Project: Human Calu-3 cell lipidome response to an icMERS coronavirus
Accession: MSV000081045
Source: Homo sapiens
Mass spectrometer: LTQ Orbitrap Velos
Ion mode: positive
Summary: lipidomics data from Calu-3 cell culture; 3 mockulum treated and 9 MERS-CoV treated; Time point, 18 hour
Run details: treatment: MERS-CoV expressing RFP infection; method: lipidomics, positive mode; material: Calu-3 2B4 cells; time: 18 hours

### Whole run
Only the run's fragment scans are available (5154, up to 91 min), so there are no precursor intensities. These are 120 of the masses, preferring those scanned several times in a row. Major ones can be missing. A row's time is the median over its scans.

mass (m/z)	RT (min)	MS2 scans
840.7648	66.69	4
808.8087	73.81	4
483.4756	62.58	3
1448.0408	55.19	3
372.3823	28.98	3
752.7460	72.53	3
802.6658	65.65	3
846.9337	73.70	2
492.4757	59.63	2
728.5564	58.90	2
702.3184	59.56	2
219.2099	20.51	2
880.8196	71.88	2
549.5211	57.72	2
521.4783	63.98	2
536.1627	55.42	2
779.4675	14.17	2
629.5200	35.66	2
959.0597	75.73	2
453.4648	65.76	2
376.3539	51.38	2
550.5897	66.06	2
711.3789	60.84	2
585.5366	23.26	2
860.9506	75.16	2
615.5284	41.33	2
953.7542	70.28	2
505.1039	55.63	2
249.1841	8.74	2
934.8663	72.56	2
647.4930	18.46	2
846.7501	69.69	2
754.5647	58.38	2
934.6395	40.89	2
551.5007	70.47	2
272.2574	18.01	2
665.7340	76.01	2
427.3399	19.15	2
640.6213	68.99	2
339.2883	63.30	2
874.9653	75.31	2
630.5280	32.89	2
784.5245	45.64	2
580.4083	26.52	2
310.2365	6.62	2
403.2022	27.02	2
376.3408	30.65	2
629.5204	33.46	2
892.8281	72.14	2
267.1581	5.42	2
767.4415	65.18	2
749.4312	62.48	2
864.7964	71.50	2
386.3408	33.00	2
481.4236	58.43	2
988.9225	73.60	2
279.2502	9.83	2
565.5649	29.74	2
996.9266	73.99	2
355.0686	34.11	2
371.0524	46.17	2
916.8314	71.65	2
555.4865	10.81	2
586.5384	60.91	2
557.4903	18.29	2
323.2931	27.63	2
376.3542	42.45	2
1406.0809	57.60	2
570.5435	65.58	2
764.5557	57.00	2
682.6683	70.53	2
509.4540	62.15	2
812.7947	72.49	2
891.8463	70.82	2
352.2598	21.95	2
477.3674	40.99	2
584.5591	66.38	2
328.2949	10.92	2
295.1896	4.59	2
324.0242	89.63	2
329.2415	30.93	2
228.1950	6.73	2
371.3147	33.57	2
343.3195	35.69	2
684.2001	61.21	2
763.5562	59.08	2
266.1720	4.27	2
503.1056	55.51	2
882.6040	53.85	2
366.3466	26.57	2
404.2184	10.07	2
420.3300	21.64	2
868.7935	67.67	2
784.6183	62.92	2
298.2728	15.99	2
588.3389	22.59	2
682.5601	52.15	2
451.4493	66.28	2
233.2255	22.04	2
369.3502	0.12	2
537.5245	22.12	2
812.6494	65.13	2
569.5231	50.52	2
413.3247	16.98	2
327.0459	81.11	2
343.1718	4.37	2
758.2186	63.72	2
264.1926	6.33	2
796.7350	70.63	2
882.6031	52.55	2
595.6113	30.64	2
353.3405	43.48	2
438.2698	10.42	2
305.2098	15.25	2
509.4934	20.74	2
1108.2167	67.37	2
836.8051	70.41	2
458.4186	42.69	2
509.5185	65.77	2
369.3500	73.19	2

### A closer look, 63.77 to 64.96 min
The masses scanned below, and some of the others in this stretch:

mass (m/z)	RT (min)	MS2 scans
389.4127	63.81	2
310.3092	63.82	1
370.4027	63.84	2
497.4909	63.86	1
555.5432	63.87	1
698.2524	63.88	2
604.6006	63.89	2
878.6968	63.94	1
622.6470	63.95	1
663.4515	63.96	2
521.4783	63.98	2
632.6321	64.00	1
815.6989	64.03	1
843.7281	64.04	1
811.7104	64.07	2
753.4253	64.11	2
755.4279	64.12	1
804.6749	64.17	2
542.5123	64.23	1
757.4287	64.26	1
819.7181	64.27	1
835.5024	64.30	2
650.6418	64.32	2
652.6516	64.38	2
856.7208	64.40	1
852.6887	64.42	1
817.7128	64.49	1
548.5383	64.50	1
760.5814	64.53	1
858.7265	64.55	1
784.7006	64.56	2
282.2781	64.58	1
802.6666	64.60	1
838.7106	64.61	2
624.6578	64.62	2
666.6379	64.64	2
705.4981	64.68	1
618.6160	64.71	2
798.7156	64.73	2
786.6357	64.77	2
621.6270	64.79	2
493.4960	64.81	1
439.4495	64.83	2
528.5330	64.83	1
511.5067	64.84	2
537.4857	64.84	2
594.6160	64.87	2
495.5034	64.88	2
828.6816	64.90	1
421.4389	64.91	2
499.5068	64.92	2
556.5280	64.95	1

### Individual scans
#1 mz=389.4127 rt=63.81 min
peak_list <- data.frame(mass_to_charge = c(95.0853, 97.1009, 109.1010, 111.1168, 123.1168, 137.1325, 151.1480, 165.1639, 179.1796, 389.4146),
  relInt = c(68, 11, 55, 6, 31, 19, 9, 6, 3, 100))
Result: Ion formula C28H53+; adduct and structure open.

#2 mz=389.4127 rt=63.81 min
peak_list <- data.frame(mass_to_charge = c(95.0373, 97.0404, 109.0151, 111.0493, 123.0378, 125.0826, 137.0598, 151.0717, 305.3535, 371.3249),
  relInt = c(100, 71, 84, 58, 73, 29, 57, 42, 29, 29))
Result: Ion formula C28H53+; adduct and structure open. A better scan would help confirm this. Much of the strong signal is not assigned to this ion.

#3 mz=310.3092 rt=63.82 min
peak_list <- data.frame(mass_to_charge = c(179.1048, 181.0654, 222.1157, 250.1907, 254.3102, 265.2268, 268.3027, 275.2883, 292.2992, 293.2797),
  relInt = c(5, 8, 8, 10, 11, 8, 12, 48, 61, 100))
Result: Tentative composition C20H40NO+.

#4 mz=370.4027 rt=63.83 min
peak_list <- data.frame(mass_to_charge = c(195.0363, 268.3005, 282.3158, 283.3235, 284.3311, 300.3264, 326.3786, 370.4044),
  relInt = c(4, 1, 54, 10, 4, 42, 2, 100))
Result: Ion formula C24H52NO+; adduct and structure open. Class: Organonitrogen compounds.

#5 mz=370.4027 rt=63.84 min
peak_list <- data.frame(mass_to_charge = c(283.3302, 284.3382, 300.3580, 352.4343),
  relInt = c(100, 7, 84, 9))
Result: Ion formula C24H52NO+; adduct and structure open. A better scan would help confirm this. Much of the strong signal is not assigned to this ion.

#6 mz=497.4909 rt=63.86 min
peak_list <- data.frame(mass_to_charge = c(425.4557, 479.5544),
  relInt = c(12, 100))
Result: Tentative composition C32H65O3+. A better scan would help confirm this. Much of the strong signal is not assigned to this ion.

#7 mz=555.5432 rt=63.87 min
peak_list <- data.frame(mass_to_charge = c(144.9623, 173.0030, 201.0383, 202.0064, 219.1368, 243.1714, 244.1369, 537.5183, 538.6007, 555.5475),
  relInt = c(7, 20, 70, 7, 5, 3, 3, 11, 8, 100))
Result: Tentative composition C34H71N2O3+. A better scan would help confirm this.

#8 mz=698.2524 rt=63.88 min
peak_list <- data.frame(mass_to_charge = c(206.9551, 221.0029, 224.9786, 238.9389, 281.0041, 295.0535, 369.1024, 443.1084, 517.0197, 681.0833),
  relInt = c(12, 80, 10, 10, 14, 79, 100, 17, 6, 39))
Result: Likely siloxane background ion. A better scan would help confirm this.

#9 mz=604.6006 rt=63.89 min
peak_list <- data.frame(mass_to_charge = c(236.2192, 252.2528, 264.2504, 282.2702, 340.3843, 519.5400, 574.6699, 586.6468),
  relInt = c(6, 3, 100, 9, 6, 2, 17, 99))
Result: Tentative composition C40H78NO2+. Much of the strong signal is not assigned to this ion.

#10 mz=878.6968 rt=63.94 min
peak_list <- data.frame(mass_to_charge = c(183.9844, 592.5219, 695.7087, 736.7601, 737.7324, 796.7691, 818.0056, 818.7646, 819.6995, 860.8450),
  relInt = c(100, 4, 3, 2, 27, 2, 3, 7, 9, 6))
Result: Tentative composition C52H97NO7P+. This ion alone may not settle the call. Much of the strong signal is not assigned to this ion.

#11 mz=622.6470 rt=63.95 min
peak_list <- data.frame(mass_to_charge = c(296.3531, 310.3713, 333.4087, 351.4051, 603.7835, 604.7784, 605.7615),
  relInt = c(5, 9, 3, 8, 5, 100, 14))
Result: Ion formula C41H84NO2+; adduct and structure open. A better scan would help confirm this.

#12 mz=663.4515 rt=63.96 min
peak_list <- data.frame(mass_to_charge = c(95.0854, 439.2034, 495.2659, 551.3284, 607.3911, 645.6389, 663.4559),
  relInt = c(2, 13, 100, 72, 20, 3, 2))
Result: [M+H]+ of C42H63O4P; probably Tris(2,4-di-tert-butylphenyl)phosphate, CC(C)(C)c1ccc(OP(=O)(Oc2ccc(C(C)(C)C)cc2C(C)(C)C)Oc2ccc(C(C)(C)C)cc2C(C)(C)C)c(C(C)(C)C)c1 or a near isomer. Class: Organic phosphoric acids and derivatives.
Chance of each structure for C42H63O4P [M+H]+: Tris(2,4-di-tert-butylphenyl)phosphate, CC(C)(C)c1ccc(OP(=O)(Oc2ccc(C(C)(C)C)cc2C(C)(C)C)Oc2ccc(C(C)(C)C)cc2C(C)(C)C)c(C(C)(C)C)c1, p=40% | tris(3,5-ditert-butylphenyl) phosphate, CC(C)(C)c1cc(OP(=O)(Oc2cc(C(C)(C)C)cc(C(C)(C)C)c2)Oc2cc(C(C)(C)C)cc(C(C)(C)C)c2)cc(C(C)(C)C)c1, p=4% | not listed, p=56%

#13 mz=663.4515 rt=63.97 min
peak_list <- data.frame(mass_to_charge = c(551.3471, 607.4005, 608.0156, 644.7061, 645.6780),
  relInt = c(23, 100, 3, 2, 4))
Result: Ion formula C42H64O4P+; adduct and structure open. A better scan would help confirm this.

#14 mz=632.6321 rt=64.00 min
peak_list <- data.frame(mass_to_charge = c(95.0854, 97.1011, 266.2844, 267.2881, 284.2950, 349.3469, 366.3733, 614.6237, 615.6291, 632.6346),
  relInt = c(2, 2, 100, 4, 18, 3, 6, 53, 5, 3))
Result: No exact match. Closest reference: Cer 42:1;O2 ([M+H]+ 650.6446), shifted by -18.0106 (-H2O). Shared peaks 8, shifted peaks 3. That gives C42H82NO2+. Most simply water lost: an anhydro form, or an in-source dehydration ion of the same compound, position undetermined. The formula is firmer than the structure.

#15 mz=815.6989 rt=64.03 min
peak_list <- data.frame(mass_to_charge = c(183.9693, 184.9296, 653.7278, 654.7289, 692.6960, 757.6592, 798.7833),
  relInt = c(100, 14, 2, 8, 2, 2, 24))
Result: Tentative composition C47H96N2O6P+. A better scan would help confirm this. Much of the strong signal is not assigned to this ion.

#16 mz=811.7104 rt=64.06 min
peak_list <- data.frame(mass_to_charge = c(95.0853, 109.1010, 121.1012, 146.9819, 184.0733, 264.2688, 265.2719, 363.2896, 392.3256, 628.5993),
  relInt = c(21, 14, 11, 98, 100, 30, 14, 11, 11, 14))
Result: Fragments with one fitting formula: 121.1012 C9H13+, 109.1010 C8H13+, 95.0853 C7H11+.

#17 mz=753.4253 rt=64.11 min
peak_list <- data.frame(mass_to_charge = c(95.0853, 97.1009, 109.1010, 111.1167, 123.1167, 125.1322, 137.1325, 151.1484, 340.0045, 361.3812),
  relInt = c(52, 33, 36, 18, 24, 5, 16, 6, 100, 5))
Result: Fragments with one fitting formula: 123.1167 C9H15+, 111.1167 C8H15+, 109.1010 C8H13+, 97.1009 C7H13+, 95.0853 C7H11+.

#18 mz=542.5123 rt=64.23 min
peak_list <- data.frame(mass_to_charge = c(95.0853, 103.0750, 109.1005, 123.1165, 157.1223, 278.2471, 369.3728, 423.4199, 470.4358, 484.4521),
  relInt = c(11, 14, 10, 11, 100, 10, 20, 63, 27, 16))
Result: Ion formula C33H68NO4+; adduct and structure open.

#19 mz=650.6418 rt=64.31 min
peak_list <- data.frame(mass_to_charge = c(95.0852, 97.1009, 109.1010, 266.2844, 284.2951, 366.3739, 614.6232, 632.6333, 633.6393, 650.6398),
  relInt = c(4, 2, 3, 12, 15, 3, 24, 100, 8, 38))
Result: Tentatively the lipid Cer 42:1;O2 (C42H83NO3, [M+H]+).

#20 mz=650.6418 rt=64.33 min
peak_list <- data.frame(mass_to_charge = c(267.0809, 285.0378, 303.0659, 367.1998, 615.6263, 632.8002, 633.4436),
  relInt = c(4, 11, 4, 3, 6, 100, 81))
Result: Tentative composition C42H84NO3+. Much of the strong signal is not assigned to this ion.

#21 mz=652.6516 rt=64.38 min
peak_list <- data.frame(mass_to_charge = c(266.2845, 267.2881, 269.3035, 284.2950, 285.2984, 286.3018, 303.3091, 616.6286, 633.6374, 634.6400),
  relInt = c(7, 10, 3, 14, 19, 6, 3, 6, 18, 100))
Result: Tentative composition C42H84NO3+. The selected precursor is its M+2 isotope peak.

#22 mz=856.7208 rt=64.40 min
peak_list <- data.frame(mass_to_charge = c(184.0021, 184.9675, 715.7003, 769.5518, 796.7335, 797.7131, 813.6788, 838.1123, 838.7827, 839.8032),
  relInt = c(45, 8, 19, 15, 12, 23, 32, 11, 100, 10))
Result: Tentative composition C50H98NO9+. A better scan would help confirm this.

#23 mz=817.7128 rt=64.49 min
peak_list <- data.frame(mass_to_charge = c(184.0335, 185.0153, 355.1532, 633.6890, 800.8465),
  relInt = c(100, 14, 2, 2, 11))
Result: Tentative composition C47H98N2O6P+. Much of the strong signal is not assigned to this ion.

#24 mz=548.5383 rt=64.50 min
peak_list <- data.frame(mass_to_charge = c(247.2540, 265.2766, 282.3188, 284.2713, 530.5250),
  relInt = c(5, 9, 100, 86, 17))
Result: Ion formula C36H70NO2+; adduct and structure open. A better scan would help confirm this.

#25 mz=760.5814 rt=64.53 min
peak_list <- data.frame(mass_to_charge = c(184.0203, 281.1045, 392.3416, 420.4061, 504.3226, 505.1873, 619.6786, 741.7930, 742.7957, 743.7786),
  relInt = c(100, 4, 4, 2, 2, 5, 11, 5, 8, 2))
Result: Ion formula C42H83NO8P+; adduct and structure open. A better scan would help confirm this.

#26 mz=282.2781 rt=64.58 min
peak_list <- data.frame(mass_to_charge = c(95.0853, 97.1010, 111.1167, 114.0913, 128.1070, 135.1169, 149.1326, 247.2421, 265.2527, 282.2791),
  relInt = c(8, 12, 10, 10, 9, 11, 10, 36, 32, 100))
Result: Lipid FA 18:1 amide (C18H35NO, [M+H]+), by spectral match. (fatty acid amide)

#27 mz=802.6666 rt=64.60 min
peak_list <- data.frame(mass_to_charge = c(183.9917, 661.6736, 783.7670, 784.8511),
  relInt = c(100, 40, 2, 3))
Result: Tentatively the lipid PC O-38:1 (C46H92NO7P, [M+H]+). A better scan would help confirm this.

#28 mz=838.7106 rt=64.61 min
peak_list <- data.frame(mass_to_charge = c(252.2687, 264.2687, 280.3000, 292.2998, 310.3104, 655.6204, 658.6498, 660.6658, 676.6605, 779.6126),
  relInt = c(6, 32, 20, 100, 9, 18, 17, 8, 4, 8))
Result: HexCer 44:2;O2, C50H95NO8, [M+H]+; hexosylceramide by its class-specific fragments.

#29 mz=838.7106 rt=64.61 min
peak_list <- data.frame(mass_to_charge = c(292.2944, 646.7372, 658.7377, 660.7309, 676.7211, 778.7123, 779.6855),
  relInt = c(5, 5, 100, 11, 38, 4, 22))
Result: Ion formula C50H96NO8+; adduct and structure open. Class: Sphingolipids. A better scan would help confirm this.

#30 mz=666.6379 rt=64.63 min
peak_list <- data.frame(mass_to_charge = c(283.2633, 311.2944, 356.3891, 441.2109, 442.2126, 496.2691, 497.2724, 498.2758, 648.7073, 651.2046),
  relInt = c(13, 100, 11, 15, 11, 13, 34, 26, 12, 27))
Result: Tentative composition C42H84NO4+.

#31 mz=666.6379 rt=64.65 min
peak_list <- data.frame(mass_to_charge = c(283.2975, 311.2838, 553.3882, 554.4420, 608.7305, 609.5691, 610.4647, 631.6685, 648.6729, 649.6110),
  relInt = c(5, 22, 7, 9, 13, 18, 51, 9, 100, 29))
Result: Tentative composition C42H84NO4+.

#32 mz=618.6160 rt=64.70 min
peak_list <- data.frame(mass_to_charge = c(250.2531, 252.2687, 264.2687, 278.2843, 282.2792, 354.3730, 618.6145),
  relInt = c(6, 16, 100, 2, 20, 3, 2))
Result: Cer 18:1;O2/23:0, C41H81NO3, [M+H-H2O]+; ceramide by its class-specific fragments.

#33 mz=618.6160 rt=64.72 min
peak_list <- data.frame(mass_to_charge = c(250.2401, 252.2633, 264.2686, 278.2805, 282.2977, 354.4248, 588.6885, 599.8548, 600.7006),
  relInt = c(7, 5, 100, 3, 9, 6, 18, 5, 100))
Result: Fragments are those of a ceramide. Mass fits Cer 18:1;O2/23:0, C41H81NO3, as [M+H-H2O]+.

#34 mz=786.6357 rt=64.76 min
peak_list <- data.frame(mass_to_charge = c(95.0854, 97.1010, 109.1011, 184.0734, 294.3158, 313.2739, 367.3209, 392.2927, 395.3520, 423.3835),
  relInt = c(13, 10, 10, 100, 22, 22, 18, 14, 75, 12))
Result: Ion formula C45H89NO7P+; adduct and structure open. Class: Glycerophospholipids.

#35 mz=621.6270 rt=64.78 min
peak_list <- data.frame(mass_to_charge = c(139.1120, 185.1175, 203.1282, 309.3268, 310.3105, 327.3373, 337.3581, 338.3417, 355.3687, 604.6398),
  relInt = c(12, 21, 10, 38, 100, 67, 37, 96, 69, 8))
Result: Ion C40H81N2O2+, likely [M+H]+ of C40H80N2O2; structure open.
Chance of each structure for C40H80N2O2 [M+H]+: CCCCCCCCCCCCCCCCCCCC(=O)NCCNC(=O)CCCCCCCCCCCCCCCCC (in silico), p=21% | not listed, p=79%

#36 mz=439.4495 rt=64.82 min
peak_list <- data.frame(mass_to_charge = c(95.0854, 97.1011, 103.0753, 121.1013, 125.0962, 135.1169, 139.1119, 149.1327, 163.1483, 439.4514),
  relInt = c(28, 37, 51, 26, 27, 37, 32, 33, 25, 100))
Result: Ion formula C29H59O2+; adduct and structure open. Class: Fatty Acyls.

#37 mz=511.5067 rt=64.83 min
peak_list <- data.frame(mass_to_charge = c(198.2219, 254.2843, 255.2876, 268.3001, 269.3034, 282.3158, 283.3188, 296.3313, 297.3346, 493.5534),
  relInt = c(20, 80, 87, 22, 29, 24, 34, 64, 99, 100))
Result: Ion formula C33H67O3+; adduct and structure open. A better scan would help confirm this.

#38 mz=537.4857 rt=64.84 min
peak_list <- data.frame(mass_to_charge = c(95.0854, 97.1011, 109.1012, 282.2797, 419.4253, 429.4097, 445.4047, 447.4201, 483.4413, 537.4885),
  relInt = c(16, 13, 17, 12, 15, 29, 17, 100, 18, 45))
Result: Ion formula C34H65O4+; adduct and structure open.

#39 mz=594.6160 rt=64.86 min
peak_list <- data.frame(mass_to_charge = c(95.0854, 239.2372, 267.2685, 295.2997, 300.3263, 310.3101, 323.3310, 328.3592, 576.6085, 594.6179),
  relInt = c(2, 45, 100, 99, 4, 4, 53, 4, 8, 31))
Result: Ion C39H80NO2+; neutral C39H79NO2, RDBE 1; structure open.

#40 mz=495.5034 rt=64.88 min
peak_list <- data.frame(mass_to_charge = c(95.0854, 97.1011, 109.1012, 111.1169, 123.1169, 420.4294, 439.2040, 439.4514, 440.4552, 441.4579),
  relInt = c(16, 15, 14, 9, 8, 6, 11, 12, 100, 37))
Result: Fragments with one fitting formula: 123.1169 C9H15+, 111.1169 C8H15+, 109.1012 C8H13+, 97.1011 C7H13+, 95.0854 C7H11+.

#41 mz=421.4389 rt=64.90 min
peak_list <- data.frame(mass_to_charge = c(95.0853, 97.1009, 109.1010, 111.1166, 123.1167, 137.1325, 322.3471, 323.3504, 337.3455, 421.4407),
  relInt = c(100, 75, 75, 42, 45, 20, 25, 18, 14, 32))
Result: Ion C29H57O+, likely [M+H]+ of C29H56O; structure open.
Chance of each structure for C29H56O [M+H]+: nonacos-10-en-2-one, CCCCCCCCCCCCCCCCCCC=CCCCCCCCC(C)=O, p=18% | not listed, p=82%

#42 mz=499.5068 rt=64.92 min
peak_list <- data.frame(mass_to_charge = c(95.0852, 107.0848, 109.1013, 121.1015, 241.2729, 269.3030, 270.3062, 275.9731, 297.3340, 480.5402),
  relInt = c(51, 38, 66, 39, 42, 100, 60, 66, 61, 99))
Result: Fragments with one fitting formula: 121.1015 C9H13+, 109.1013 C8H13+, 95.0852 C7H11+.

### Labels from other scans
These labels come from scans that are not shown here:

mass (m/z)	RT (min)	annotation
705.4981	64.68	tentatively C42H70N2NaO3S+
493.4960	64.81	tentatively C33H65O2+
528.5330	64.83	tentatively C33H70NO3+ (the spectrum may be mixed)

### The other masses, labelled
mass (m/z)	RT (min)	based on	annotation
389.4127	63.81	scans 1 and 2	C28H53+
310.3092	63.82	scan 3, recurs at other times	tentatively C20H40NO+ (perhaps background, or a peak's tail)
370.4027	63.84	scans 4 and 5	C24H52NO+
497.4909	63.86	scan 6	tentatively C32H65O3+ (the spectrum may be mixed)
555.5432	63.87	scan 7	tentatively C34H71N2O3+
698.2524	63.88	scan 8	probably a siloxane background ion
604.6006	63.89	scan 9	tentatively C40H78NO2+ (the spectrum may be mixed)
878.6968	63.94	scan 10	tentatively C52H97NO7P+ (the spectrum may be mixed)
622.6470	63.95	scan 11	probably C41H84NO2+
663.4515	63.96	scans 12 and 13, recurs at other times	likely Tris(2,4-di-tert-butylphenyl)phosphate or an isomer, C42H63O4P [M+H]+, usually a lab contaminant (perhaps background, or a peak's tail)
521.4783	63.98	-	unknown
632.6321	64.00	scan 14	C42H82NO2+
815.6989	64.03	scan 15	tentatively C47H96N2O6P+ (the spectrum may be mixed)
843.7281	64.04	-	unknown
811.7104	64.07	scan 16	unknown
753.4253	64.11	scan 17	unknown
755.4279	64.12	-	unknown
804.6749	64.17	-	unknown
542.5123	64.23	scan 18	C33H68NO4+
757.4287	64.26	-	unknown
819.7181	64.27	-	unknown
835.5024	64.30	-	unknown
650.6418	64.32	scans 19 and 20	tentatively Cer 42:1;O2, C42H83NO3 [M+H]+
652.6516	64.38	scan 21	perhaps an isotope peak of C42H84NO3+
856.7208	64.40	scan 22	tentatively C50H98NO9+
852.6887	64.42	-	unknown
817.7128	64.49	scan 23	tentatively C47H98N2O6P+ (the spectrum may be mixed)
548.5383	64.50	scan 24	probably C36H70NO2+
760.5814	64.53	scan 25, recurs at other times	probably C42H83NO8P+ (perhaps background, or a peak's tail)
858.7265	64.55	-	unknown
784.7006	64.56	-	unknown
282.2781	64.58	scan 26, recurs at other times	putatively FA 18:1 amide, C18H35NO [M+H]+, usually a lab contaminant (perhaps background, or a peak's tail)
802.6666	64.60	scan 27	tentatively PC O-38:1, C46H92NO7P [M+H]+
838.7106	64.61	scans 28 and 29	HexCer 44:2;O2, C50H95NO8 [M+H]+
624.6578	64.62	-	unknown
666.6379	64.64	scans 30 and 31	tentatively C42H84NO4+
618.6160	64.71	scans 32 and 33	Cer 18:1;O2/23:0, C41H81NO3 [M+H-H2O]+
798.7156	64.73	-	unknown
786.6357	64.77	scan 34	C45H89NO7P+
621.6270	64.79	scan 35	probably C40H80N2O2 [M+H]+
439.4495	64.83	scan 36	C29H59O2+
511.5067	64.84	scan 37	probably C33H67O3+
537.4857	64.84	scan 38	C34H65O4+
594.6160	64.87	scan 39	C39H80NO2+
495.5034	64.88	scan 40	unknown
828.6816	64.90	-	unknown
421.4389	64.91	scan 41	probably C29H56O [M+H]+
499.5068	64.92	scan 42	unknown
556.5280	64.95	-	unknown